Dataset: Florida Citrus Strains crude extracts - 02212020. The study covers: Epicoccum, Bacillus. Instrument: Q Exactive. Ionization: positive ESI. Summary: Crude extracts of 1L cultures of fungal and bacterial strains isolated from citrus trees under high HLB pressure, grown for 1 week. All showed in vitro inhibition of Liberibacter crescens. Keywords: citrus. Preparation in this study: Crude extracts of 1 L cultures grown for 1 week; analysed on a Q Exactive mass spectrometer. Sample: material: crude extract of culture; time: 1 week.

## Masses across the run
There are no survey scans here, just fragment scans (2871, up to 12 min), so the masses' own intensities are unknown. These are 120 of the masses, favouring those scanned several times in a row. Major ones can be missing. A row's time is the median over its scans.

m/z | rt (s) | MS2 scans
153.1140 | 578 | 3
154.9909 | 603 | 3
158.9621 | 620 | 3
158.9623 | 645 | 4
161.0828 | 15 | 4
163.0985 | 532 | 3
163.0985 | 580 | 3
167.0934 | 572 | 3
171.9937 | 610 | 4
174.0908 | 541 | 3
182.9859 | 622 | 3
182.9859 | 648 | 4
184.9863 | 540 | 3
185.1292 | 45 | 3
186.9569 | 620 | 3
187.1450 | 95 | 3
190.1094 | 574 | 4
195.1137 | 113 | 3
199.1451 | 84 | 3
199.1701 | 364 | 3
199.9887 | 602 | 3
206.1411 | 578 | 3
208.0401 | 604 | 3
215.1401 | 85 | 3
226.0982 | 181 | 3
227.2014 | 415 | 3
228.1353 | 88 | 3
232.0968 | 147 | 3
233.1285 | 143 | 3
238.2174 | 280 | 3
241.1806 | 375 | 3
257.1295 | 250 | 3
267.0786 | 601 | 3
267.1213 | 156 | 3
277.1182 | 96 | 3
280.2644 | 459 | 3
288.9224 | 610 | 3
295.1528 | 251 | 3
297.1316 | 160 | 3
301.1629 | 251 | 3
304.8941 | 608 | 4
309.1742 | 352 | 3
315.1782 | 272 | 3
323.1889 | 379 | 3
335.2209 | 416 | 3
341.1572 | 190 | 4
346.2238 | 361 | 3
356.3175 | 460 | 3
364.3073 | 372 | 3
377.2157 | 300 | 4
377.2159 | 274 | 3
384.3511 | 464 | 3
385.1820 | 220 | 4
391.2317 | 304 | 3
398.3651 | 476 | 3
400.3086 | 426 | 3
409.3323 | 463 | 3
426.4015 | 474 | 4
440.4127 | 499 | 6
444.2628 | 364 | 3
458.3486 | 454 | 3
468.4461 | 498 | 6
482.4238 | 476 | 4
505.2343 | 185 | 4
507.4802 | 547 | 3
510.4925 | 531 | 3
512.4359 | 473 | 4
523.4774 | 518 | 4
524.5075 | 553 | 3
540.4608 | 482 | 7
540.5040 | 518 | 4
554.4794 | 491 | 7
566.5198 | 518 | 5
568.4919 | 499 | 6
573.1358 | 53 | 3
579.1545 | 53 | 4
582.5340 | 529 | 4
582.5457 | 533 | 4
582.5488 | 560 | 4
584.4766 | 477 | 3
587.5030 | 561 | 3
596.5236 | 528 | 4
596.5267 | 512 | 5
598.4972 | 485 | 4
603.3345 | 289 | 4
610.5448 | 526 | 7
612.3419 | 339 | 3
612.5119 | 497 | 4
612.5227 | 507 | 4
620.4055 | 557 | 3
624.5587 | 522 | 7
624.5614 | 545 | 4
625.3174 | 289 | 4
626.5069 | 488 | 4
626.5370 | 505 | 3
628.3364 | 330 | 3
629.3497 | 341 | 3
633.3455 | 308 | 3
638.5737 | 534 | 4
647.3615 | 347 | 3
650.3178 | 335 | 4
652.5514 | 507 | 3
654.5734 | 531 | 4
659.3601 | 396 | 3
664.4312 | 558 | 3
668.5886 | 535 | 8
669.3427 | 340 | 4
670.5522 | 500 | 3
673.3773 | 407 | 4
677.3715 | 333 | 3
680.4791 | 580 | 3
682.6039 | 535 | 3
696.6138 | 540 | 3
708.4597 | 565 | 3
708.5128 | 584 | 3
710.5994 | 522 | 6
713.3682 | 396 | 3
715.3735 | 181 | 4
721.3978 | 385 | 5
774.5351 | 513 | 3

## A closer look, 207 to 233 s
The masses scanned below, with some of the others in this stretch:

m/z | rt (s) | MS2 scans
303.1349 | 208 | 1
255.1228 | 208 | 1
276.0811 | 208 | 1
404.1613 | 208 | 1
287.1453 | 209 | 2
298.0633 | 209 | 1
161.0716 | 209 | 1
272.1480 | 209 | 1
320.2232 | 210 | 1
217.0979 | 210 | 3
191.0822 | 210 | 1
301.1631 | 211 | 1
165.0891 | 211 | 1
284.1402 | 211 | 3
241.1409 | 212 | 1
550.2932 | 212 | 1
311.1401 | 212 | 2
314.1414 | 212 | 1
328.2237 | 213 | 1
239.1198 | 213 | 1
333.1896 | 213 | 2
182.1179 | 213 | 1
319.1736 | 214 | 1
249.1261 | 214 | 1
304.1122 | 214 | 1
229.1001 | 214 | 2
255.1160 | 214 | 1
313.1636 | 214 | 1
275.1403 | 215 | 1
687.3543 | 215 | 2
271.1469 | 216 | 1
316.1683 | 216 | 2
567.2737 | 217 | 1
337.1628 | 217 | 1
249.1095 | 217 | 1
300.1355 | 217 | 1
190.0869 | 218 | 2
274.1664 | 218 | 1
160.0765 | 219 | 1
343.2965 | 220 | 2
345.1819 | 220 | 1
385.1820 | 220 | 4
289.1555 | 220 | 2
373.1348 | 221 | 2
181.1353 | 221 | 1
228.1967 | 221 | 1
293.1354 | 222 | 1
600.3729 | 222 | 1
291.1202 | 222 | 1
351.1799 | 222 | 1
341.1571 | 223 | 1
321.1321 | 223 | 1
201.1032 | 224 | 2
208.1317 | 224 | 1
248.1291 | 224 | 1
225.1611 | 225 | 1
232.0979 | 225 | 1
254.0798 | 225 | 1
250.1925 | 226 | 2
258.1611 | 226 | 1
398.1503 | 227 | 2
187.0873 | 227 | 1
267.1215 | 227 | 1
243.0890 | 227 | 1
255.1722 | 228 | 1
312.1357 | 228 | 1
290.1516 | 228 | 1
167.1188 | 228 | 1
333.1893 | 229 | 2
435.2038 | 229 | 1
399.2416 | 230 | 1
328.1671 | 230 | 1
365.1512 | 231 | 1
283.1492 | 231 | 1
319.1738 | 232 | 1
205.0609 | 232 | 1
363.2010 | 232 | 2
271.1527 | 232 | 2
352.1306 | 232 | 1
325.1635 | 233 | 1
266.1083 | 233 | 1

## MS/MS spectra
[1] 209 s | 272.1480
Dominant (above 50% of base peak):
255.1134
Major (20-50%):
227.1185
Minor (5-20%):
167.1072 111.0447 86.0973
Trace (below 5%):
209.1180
Low-mass fragments fit 111.0447 C6H7O2+, 86.0973 C5H12N+.

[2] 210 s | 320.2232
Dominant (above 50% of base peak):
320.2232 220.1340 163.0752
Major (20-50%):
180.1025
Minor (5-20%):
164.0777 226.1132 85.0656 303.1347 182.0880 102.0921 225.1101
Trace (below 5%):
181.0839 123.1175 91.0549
Low-mass fragments fit 102.0921 C5H12NO+, 85.0656 C5H9O+.

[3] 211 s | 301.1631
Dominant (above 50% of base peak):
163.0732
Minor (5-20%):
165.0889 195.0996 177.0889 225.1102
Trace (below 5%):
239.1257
Ion C11H21N6O4+, likely [M+H]+ of C11H20N6O4; structure open. Confidence 0.94.
Structure candidates, most likely first: COCNc1nc(N(CO)COC)nc(N(CO)COC)n1 as [M+H-H2O]+: 18%; COCNc1nc(NC(C)=O)nc(N(COC)COC)n1 as [M+H]+: 7%; COCN(CO)c1nc(NCO)nc(N(COC)COC)n1 as [M+H-H2O]+: 6%; COCNc1nc(N(C)COC)nc(N(C=O)COC)n1 as [M+H]+: 4%; none of these: 65%
Fragment ions: 239.1257 C9H15N6O2+ loss of C2H6O2; 225.1102 C8H13N6O2+ loss of C3H8O2; 195.0996 C7H11N6O+ loss of C4H10O3; 165.0889 C6H9N6+ loss of C5H12O4; 163.0732 C6H7N6+

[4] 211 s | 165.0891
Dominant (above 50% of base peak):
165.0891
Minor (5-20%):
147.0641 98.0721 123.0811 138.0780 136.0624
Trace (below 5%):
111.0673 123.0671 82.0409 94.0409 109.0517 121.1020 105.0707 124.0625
Tentative composition C6H9N6+. Confidence 0.67.
Fragment ions: 165.0891 C6H9N6+ (precursor); 138.0780 C5H8N5+ loss of HCN; 136.0624 C5H6N5+ loss of CH3N; 123.0671 C5H7N4+ loss of CH2N2; 111.0673 C4H7N4+ loss of C2H2N2; 109.0517 C4H5N4+ loss of C2H4N2; 98.0721 C4H8N3+ loss of C2HN3; 94.0409 C4H4N3+ loss of C2H5N3; 82.0409 C3H4N3+ loss of C3H5N3

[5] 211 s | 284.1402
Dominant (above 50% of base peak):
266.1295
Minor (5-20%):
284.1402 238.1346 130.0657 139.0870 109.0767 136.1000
[M+H]+ of C16H17N3O2; probably cyclo(L-Trp-L-Pro), O=C1NC(Cc2c[nH]c3ccccc23)C(=O)N2CCCC12 or a near isomer. Confidence 0.71.
Fragment ions: 284.1402 C16H18N3O2+ (precursor); 266.1295 C16H16N3O+ loss of H2O; 238.1346 C15H16N3+ loss of CH2O2; 139.0870 C7H11N2O+ loss of C9H7NO; 130.0657 C9H8N+ loss of C7H10N2O2; 109.0767 C6H9N2+ loss of C10H9NO2

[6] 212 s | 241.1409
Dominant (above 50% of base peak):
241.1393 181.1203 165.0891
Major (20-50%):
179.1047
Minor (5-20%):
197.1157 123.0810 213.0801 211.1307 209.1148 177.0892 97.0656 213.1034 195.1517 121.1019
Mass differences fit CH2O to 211.1307, C2H4O2 to 181.1203. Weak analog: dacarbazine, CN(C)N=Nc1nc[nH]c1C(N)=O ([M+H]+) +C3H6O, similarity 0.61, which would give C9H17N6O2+.

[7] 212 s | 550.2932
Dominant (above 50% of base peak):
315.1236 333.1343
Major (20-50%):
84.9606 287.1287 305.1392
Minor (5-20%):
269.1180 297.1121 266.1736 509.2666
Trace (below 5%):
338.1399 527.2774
Candidate ion formulas, none certain: C31H40N3O6+ 0.33.

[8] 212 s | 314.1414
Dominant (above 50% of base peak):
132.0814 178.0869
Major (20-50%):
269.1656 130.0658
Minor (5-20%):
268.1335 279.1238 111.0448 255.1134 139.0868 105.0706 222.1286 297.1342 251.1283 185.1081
Low-mass fragments fit 132.0814 C9H10N+, 130.0658 C9H8N+, 111.0448 C6H7O2+, 105.0706 C8H9+.

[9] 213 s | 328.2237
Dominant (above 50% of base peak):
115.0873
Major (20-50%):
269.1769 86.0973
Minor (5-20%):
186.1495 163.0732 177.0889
Low-mass fragments fit 115.0873 C5H11N2O+, 86.0973 C5H12N+. Candidate ion formulas, none certain: C16H30N3O4+ 0.26.

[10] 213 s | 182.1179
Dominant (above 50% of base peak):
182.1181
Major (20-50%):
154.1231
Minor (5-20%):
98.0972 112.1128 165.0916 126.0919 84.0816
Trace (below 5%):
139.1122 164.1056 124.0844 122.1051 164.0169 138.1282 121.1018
Ion formula C10H16NO2+; adduct and structure open. Confidence 0.99.
Fragment ions: 182.1181 C10H16NO2+ (precursor); 165.0916 C10H13O2+ loss of NH3; 154.1231 C9H16NO+ loss of CO; 139.1122 C9H15O+ loss of HNCO; 138.1282 C9H16N+ loss of CO2; 126.0919 C7H12NO+ loss of C3H4O; 121.1018 C9H13+ loss of CH3NO2; 112.1128 C7H14N+ loss of C3H2O2; 98.0972 C6H12N+ loss of C4H4O2; 84.0816 C5H10N+ loss of C5H6O2

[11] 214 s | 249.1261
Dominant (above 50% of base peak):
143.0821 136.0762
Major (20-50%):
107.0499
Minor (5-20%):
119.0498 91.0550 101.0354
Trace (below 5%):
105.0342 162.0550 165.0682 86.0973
Low-mass fragments fit 143.0821 C6H11N2O2+, 107.0499 C7H7O+, 101.0354 C3H5N2O2+, 91.0550 C7H7+.

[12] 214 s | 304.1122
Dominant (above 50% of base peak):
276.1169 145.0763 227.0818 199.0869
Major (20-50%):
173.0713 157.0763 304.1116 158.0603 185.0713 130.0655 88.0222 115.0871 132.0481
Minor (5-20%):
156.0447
Level 4: C15H17N3O2S | [M+H]+.
Fragment ions: 304.1116 C15H18N3O2S+ (precursor); 276.1169 C14H18N3OS+ loss of CO; 227.0818 C13H11N2O2+ loss of C2H7NS; 199.0869 C12H11N2O+ loss of C3H7NOS; 185.0713 C11H9N2O+ loss of C4H9NOS; 173.0713 C10H9N2O+ loss of C5H9NOS; 158.0603 C10H8NO+ loss of C5H10N2OS; 157.0763 C10H9N2+ loss of C5H9NO2S; 156.0447 C10H6NO+ loss of C5H12N2OS; 145.0763 C9H9N2+ loss of C6H9NO2S; 132.0481 C5H10NOS+ loss of C10H8N2O; 130.0655 C9H8N+ loss of C6H10N2O2S; 115.0871 C5H11N2O+ loss of C10H7NOS; 88.0222 C3H6NS+

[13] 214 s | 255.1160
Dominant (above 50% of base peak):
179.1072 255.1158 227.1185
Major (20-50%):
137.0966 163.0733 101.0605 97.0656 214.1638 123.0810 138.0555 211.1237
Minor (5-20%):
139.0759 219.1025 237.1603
Low-mass fragments fit 138.0555 C7H8NO2+, 137.0966 C9H13O+, 123.0810 C8H11O+, 101.0605 C5H9O2+, 97.0656 C6H9O+.

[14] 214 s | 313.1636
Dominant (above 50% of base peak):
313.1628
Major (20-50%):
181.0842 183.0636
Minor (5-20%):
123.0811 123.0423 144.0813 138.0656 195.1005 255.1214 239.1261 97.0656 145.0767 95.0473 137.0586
Low-mass fragments fit 145.0767 C9H9N2+, 144.0813 C10H10N+, 123.0811 C8H11O+, 97.0656 C6H9O+. Candidate ion formulas, none certain: C14H26NaO6+ 0.10.

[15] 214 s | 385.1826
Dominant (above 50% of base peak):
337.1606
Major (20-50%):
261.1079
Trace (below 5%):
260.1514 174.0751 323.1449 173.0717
Tentative composition C13H26N6NaO6+. Confidence 0.67.
Structure candidates for C13H26N6O6 [M+Na]+, most likely first: COCN(COC)c1nc(N(CO)CO)nc(N(COC)COC)n1: 32%; COCN(CO)c1nc(N(CO)COC)nc(N(COC)COC)n1: 12%; none of these: 56%
Fragment ions: 337.1606 C12H22N6NaO4+ loss of CH4O2

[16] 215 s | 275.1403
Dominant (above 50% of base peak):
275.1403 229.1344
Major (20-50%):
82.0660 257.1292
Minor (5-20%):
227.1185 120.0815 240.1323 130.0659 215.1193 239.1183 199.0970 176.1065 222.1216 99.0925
Ion C15H19N2O3+, likely [M+H]+ of C15H18N2O3; structure open. Confidence 0.83.
Fragment ions: 275.1403 C15H19N2O3+ (precursor); 257.1292 C15H17N2O2+ loss of H2O; 239.1183 C15H15N2O+ loss of 2 H2O; 229.1344 C14H17N2O+ loss of CH2O2; 227.1185 C14H15N2O+ loss of CH4O2; 215.1193 C13H15N2O+ loss of C2H4O2; 130.0659 C9H8N+ loss of C6H11NO3; 120.0815 C8H10N+ loss of C7H9NO3; 99.0925 C5H11N2+ loss of C10H8O3; 82.0660 C5H8N+ loss of C10H11NO3

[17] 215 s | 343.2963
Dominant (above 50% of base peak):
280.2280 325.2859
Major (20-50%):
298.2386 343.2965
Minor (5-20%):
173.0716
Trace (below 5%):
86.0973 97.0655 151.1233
Ion formula C19H39N2O3+; adduct and structure open. Confidence 0.95.
Fragment ions: 343.2965 C19H39N2O3+ (precursor); 325.2859 C19H37N2O2+ loss of H2O; 298.2386 C17H32NO3+ loss of C2H7N; 280.2280 C17H30NO2+; 86.0973 C5H12N+

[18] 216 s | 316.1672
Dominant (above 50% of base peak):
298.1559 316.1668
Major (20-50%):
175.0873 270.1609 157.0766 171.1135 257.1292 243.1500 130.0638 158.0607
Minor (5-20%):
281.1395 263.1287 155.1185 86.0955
[M+H]+ of C17H21N3O3; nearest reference CC(C)CC1NC(=O)C2CC3(O)c4ccccc4NC3N2C1=O, or a close isomer.
Fragment ions: 316.1668 C17H22N3O3+ (precursor); 298.1559 C17H20N3O2+ loss of H2O; 270.1609 C16H20N3O+ loss of CH2O2; 243.1500 C15H19N2O+ loss of C2H3NO2; 175.0873 C10H11N2O+ loss of C7H11NO2; 171.1135 C8H15N2O2+ loss of C9H7NO; 158.0607 C10H8NO+ loss of C7H14N2O2; 157.0766 C10H9N2+ loss of C7H13NO3; 155.1185 C8H15N2O+ loss of C9H7NO2

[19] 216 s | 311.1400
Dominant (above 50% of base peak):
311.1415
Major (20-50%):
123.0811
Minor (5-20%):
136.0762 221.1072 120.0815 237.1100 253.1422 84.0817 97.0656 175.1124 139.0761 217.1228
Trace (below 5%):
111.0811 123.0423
Tentative composition C18H19N2O3+. Confidence 0.57.
Fragment ions: 311.1415 C18H19N2O3+ (precursor); 217.1228 C14H17O2+ loss of C4H2N2O; 175.1124 C12H15O+ loss of C6H4N2O2; 139.0761 C8H11O2+ loss of C10H8N2O; 136.0762 C8H10NO+ loss of C10H9NO2; 123.0811 C8H11O+ loss of C10H8N2O2; 120.0815 C8H10N+ loss of C10H9NO3; 111.0811 C7H11O+; 97.0656 C6H9O+; 84.0817 C5H10N+

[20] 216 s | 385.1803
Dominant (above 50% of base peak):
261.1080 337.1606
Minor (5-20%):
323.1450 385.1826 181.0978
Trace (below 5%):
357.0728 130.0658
Tentative composition C13H26N6NaO6+. Confidence 0.67.
Structure candidates for C13H26N6O6 [M+Na]+, most likely first: COCN(COC)c1nc(N(CO)CO)nc(N(COC)COC)n1: 32%; COCN(CO)c1nc(N(CO)COC)nc(N(COC)COC)n1: 12%; none of these: 56%
Fragment ions: 385.1826 C13H26N6NaO6+ (precursor); 337.1606 C12H22N6NaO4+ loss of CH4O2; 323.1450 C11H20N6NaO4+ loss of C2H6O2; 181.0978 C9H13N2O2+; 130.0658 C9H8N+

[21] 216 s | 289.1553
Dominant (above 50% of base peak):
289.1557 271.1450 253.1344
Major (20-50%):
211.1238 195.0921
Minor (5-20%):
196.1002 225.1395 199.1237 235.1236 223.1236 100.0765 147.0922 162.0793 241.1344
Ion C16H21N2O3+, likely [M+H]+ of C16H20N2O3; structure open. Confidence 0.82.
Structure candidates for C16H20N2O3 [M+H]+, most likely first: OCC(O)C(O)Cc1cnc(CCc2ccccc2)cn1 (in silico): 14%; OC1Cn2cc(CCCc3ccccc3)nc2C(O)C1O: 8%; OCC1C(O)C(O)Cc2nc(CCc3ccccc3)cn21: 3%; none of these: 75%
Fragment ions: 289.1557 C16H21N2O3+ (precursor); 271.1450 C16H19N2O2+ loss of H2O; 253.1344 C16H17N2O+ loss of 2 H2O; 241.1344 C15H17N2O+ loss of CH4O2; 235.1236 C16H15N2+ loss of 3 H2O; 225.1395 C15H17N2+ loss of CH2O2 + H2O; 223.1236 C15H15N2+; 211.1238 C14H15N2+ loss of C2H6O3; 199.1237 C13H15N2+ loss of C3H6O3; 196.1002 C13H12N2+•; 195.0921 C13H11N2+; 147.0922 C9H11N2+ loss of C7H10O3; 100.0765 C5H10NO+ loss of C11H11NO2

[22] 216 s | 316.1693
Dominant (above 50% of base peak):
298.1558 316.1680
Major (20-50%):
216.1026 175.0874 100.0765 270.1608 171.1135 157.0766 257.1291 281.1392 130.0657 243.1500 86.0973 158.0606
Tentatively CC(C)CC1NC(=O)C2CC3(O)c4ccccc4NC3N2C1=O or a related isomer (C17H21N3O3, [M+H]+). Confidence 0.53.
Fragment ions: 316.1680 C17H22N3O3+ (precursor); 298.1558 C17H20N3O2+ loss of H2O; 270.1608 C16H20N3O+ loss of CH2O2; 257.1291 C15H17N2O2+ loss of C2H5NO; 243.1500 C15H19N2O+ loss of C2H3NO2; 216.1026 C13H14NO2+ loss of C4H8N2O; 175.0874 C10H11N2O+ loss of C7H11NO2; 171.1135 C8H15N2O2+ loss of C9H7NO; 158.0606 C10H8NO+ loss of C7H14N2O2; 157.0766 C10H9N2+ loss of C7H13NO3; 130.0657 C9H8N+ loss of C8H14N2O3; 100.0765 C5H10NO+; 86.0973 C5H12N+

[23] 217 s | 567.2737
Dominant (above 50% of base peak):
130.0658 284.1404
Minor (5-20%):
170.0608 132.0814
Ion formula C32H35N6O4+; adduct and structure open. Confidence 1.00. Likely class: Carboxylic acids and derivatives.
Fragment ions: 284.1404 C16H18N3O2+; 170.0608 C11H8NO+; 132.0814 C9H10N+; 130.0658 C9H8N+

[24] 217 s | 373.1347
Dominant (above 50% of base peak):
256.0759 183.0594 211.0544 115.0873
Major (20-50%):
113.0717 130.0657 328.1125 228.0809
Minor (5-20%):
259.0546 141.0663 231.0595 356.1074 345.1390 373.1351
Ion C18H21N4O3S+, likely [M+H]+ of C18H20N4O3S; structure open. Confidence 0.99. Likely class: Carboxylic acids and derivatives.
Fragment ions: 373.1351 C18H21N4O3S+ (precursor); 356.1074 C18H18N3O3S+ loss of NH3; 345.1390 C17H21N4O2S+ loss of CO; 328.1125 C17H18N3O2S+ loss of CH3NO; 259.0546 C13H11N2O2S+ loss of C5H10N2O; 256.0759 C10H14N3O3S+ loss of C8H7N; 231.0595 C12H11N2OS+ loss of C6H10N2O2; 183.0594 C8H11N2OS+ loss of C10H10N2O2; 141.0663 C6H9N2O2+; 130.0657 C9H8N+; 115.0873 C5H11N2O+; 113.0717 C5H9N2O+

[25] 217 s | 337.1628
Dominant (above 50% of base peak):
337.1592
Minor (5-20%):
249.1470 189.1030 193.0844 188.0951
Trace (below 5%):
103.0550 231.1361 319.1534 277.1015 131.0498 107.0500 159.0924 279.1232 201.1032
Mass differences fit H2O to 319.1534. Candidate ion formulas, none certain: C14H21N6O4+ 0.73. If right, neutral C14H20N6O4, [M+H]+. Assuming C14H21N6O4+: fragments: 319.1534 C14H19N6O3+, 249.1470 C11H17N6O+, 231.1361 C11H15N6+, 201.1032 C12H13N2O+, 193.0844 C7H9N6O+, 189.1030 C11H13N2O+, 159.0924 C10H11N2+, 131.0498 C9H7O+, 107.0500 C7H7O+, 103.0550 C8H7+.

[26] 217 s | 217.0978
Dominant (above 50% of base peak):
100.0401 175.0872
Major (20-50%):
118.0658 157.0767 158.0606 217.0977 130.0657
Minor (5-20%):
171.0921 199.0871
Ion C12H13N2O2+, likely [M+H]+ of C12H12N2O2; structure open. Confidence 0.98. Likely class: Indoles and derivatives.
Structure candidates for C12H12N2O2 [M+H]+, most likely first: N-Acetyl-beta-oxotryptamine, CC(=O)NCC(=O)c1c[nH]c2ccccc12: 41%; N-[(1S)-1-(1H-indol-3-yl)-2-oxoethyl]acetamide, CC(=O)NC(C=O)c1c[nH]c2ccccc12: 4%; none of these: 55%
Fragment ions: 217.0977 C12H13N2O2+ (precursor); 199.0871 C12H11N2O+ loss of H2O; 175.0872 C10H11N2O+ loss of C2H2O; 171.0921 C11H11N2+ loss of CH2O2; 158.0606 C10H8NO+ loss of C2H5NO; 157.0767 C10H9N2+ loss of C2H4O2; 130.0657 C9H8N+ loss of C3H5NO2; 118.0658 C8H8N+ loss of C4H5NO2; 100.0401 C4H6NO2+ loss of C8H7N

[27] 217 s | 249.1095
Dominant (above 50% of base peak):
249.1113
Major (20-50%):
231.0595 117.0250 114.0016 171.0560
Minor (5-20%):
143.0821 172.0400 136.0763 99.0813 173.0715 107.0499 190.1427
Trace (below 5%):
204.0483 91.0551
Low-mass fragments fit 143.0821 C6H11N2O2+, 107.0499 C7H7O+, 99.0813 C6H11O+, 91.0551 C7H7+.

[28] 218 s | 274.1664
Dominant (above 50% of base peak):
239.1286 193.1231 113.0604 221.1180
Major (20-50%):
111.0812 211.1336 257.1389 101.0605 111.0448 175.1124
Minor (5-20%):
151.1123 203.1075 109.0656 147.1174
Ion C13H24NO5+, likely [M+NH4]+ of C13H20O5; structure open. Confidence 0.99.
Structure candidates for C13H20O5 [M+NH4]+, most likely first: CC1CC(C)(C2OC(=O)C(C)C(O)C2C)OC1=O: 37%; CC(=O)C1(C)CC2(O)CC(C)(C(C)=O)OC2(C)O1: 8%; none of these: 55%
Fragment ions: 257.1389 C13H21O5+ loss of NH3; 239.1286 C13H19O4+ loss of H2O + NH3; 221.1180 C13H17O3+ loss of 2 H2O + NH3; 211.1336 C12H19O3+ loss of CH5NO2; 203.1075 C13H15O2+; 193.1231 C12H17O2+; 175.1124 C12H15O+; 151.1123 C10H15O+ loss of C3H9NO4; 147.1174 C11H15+; 113.0604 C6H9O2+ loss of C7H15NO3; 111.0812 C7H11O+ loss of C6H13NO4; 111.0448 C6H7O2+ loss of C7H17NO3; 109.0656 C7H9O+ loss of C6H15NO4; 101.0605 C5H9O2+ loss of C8H15NO3

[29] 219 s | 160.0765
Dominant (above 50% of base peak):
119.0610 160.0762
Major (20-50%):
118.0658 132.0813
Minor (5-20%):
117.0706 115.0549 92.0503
Ion C10H10NO+, likely [M+H]+ of C10H9NO; structure open.

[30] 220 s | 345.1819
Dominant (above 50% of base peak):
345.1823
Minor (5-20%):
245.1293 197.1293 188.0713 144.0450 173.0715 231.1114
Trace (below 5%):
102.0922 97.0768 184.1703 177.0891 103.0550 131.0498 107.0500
Ion C19H25N2O4+, likely [M+H]+ of C19H24N2O4; structure open. Confidence 0.81.
Fragment ions: 345.1823 C19H25N2O4+ (precursor); 245.1293 C14H17N2O2+ loss of C5H8O2; 197.1293 C10H17N2O2+ loss of C9H8O2; 188.0713 C11H10NO2+ loss of C8H15NO2; 173.0715 C10H9N2O+ loss of C9H16O3; 144.0450 C9H6NO+; 131.0498 C9H7O+; 107.0500 C7H7O+; 103.0550 C8H7+; 102.0922 C5H12NO+; 97.0768 C5H9N2+

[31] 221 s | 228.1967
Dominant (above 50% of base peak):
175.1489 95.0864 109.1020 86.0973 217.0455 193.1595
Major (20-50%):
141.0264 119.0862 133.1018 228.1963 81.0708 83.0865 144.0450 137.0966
Ion formula C13H26NO2+; adduct and structure open. Confidence 1.00. Likely class: Fatty Acyls.
Fragment ions: 228.1963 C13H26NO2+ (precursor); 193.1595 C13H21O+ loss of H2O + NH3; 175.1489 C13H19+ loss of 2 H2O + NH3; 133.1018 C10H13+; 119.0862 C9H11+; 109.1020 C8H13+ loss of C5H13NO2; 95.0864 C7H11+ loss of C6H15NO2; 86.0973 C5H12N+ loss of C8H14O2; 83.0865 C6H11+ loss of C7H15NO2; 81.0708 C6H9+ loss of C7H17NO2

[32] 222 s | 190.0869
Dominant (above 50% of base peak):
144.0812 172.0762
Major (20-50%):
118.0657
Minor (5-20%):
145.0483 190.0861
[M+H]+ of C11H11NO2; best candidate, uncertain: 2-hydroxy-1-(1H-indol-3-yl)propan-1-one, CC(O)C(=O)c1c[nH]c2ccccc12. Confidence 0.51.
Structure candidates for C11H11NO2 [M+H]+, most likely first: 2-hydroxy-1-(1H-indol-3-yl)propan-1-one, CC(O)C(=O)c1c[nH]c2ccccc12: 51%; none of these: 49%
Fragment ions: 190.0861 C11H12NO2+ (precursor); 172.0762 C11H10NO+ loss of H2O; 144.0812 C10H10N+ loss of CH2O2; 118.0657 C8H8N+ loss of C3H4O2

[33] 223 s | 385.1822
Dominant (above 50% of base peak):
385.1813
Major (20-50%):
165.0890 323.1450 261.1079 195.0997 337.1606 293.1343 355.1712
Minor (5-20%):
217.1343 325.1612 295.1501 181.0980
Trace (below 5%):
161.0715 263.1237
Tentative composition C13H26N6NaO6+. Confidence 0.51.
Fragment ions: 385.1813 C13H26N6NaO6+ (precursor); 355.1712 C12H24N6NaO5+ loss of CH2O; 337.1606 C12H22N6NaO4+ loss of CH4O2; 325.1612 C11H22N6NaO4+ loss of C2H4O2; 323.1450 C11H20N6NaO4+ loss of C2H6O2; 295.1501 C10H20N6NaO3+ loss of C3H6O3; 293.1343 C10H18N6NaO3+ loss of C3H8O3; 181.0980 C9H13N2O2+; 161.0715 C9H9N2O+

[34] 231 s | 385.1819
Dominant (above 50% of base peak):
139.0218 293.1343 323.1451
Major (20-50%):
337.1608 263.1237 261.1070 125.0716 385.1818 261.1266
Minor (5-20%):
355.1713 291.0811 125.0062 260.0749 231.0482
Ion C13H26N6NaO6+, likely [M+Na]+ of C13H26N6O6; structure open. This scan alone may not settle the call. Confidence 0.82.
Structure candidates for C13H26N6O6 [M+Na]+, most likely first: COCN(CO)c1nc(N(CO)COC)nc(N(COC)COC)n1: 43%; COCN(COC)c1nc(N(CO)CO)nc(N(COC)COC)n1: 8%; none of these: 49%
Fragment ions: 385.1818 C13H26N6NaO6+ (precursor); 355.1713 C12H24N6NaO5+ loss of CH2O; 337.1608 C12H22N6NaO4+ loss of CH4O2; 323.1451 C11H20N6NaO4+ loss of C2H6O2; 293.1343 C10H18N6NaO3+ loss of C3H8O3; 261.1070 C8H18N2NaO6+ loss of C5H8N4; 125.0716 C6H9N2O+

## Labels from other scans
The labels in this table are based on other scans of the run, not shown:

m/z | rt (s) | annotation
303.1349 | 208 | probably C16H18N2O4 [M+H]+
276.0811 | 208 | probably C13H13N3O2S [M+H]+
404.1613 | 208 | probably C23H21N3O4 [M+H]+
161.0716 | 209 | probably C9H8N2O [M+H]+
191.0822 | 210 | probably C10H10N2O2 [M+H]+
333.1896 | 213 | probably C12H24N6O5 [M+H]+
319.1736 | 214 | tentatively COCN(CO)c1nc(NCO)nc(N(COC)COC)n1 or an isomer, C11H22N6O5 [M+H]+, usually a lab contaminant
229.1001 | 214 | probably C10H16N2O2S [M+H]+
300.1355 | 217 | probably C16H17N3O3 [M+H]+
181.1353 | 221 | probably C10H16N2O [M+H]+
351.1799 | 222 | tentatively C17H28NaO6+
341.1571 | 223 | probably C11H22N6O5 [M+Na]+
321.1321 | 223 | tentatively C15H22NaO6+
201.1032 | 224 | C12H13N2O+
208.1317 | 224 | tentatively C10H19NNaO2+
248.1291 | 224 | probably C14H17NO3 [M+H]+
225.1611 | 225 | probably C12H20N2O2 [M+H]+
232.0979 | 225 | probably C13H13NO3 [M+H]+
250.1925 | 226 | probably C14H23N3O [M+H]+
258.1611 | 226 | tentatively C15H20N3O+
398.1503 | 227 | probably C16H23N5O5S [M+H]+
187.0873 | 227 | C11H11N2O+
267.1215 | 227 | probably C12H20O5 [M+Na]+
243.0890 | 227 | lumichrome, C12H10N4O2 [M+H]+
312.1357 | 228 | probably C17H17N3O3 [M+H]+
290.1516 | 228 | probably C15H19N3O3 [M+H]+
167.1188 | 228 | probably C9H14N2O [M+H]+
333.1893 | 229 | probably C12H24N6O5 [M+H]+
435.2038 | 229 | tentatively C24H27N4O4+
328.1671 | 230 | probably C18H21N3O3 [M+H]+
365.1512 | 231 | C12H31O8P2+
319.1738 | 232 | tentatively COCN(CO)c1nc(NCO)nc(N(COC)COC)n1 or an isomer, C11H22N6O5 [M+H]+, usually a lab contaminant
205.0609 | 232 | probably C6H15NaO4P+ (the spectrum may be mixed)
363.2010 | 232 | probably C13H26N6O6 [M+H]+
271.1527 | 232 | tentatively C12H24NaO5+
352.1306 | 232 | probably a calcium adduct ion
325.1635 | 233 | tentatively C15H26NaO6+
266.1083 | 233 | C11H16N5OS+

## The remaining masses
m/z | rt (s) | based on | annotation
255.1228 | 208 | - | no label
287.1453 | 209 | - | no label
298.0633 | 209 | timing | probably [M+Na]+ of the molecule that gives 276.0811 (C13H13N3O2S)
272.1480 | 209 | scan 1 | no label
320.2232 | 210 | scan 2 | no label
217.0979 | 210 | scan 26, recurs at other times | probably C12H12N2O2 [M+H]+ (perhaps background, or a peak's tail)
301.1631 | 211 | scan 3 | probably C11H20N6O4 [M+H]+
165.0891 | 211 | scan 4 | tentatively C6H9N6+
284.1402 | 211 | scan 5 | likely cyclo(L-Trp-L-Pro) or an isomer, C16H17N3O2 [M+H]+
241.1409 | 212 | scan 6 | no label
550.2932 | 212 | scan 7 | no label
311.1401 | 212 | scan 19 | tentatively C18H19N2O3+
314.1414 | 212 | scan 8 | no label
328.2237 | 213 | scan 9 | no label
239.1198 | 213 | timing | probably [M+H-2H2O]+ of the molecule that gives 275.1403 (C15H18N2O3)
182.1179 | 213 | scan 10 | C10H16NO2+
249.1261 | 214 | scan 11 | no label
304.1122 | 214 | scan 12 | probably C15H17N3O2S [M+H]+
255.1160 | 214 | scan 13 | no label
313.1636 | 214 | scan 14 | no label
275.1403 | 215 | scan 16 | probably C15H18N2O3 [M+H]+
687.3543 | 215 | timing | probably [2M+Na]+ of the molecule that gives 333.1896 (C12H24N6O5)
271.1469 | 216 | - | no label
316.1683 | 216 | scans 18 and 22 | tentatively CC(C)CC1NC(=O)C2CC3(O)c4ccccc4NC3N2C1=O or an isomer, C17H21N3O3 [M+H]+
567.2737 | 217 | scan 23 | C32H35N6O4+
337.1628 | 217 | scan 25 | no label
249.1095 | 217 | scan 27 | no label
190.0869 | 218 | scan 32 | tentatively 2-hydroxy-1-(1H-indol-3-yl)propan-1-one, C11H11NO2 [M+H]+
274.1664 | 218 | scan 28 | probably C13H20O5 [M+NH4]+
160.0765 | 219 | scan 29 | probably C10H9NO [M+H]+
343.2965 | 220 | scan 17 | C19H39N2O3+
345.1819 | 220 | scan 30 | probably C19H24N2O4 [M+H]+
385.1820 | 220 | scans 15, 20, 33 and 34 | probably C13H26N6O6 [M+Na]+
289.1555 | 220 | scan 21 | probably C16H20N2O3 [M+H]+
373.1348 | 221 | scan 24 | probably C18H20N4O3S [M+H]+
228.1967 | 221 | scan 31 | C13H26NO2+
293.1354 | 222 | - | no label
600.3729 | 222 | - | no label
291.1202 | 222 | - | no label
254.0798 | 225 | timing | probably [M+Na]+ of the molecule that gives 232.0979 (C13H13NO3)
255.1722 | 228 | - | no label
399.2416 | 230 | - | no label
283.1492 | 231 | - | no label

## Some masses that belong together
- At 208 s, 2 masses probably come from one molecule, C13H13N3O2S: 276.0811 [M+H]+ and 298.0633 [M+Na]+.
- At 213 s, 2 masses probably come from one molecule, C12H24N6O5: 333.1896 [M+H]+ and 687.3543 [2M+Na]+.
- At 215 s, 2 masses probably come from one molecule, C15H18N2O3: 275.1403 [M+H]+ and 239.1198 [M+H-2H2O]+.
- At 225 s, 2 masses probably come from one molecule, C13H13NO3: 232.0979 [M+H]+ and 254.0798 [M+Na]+.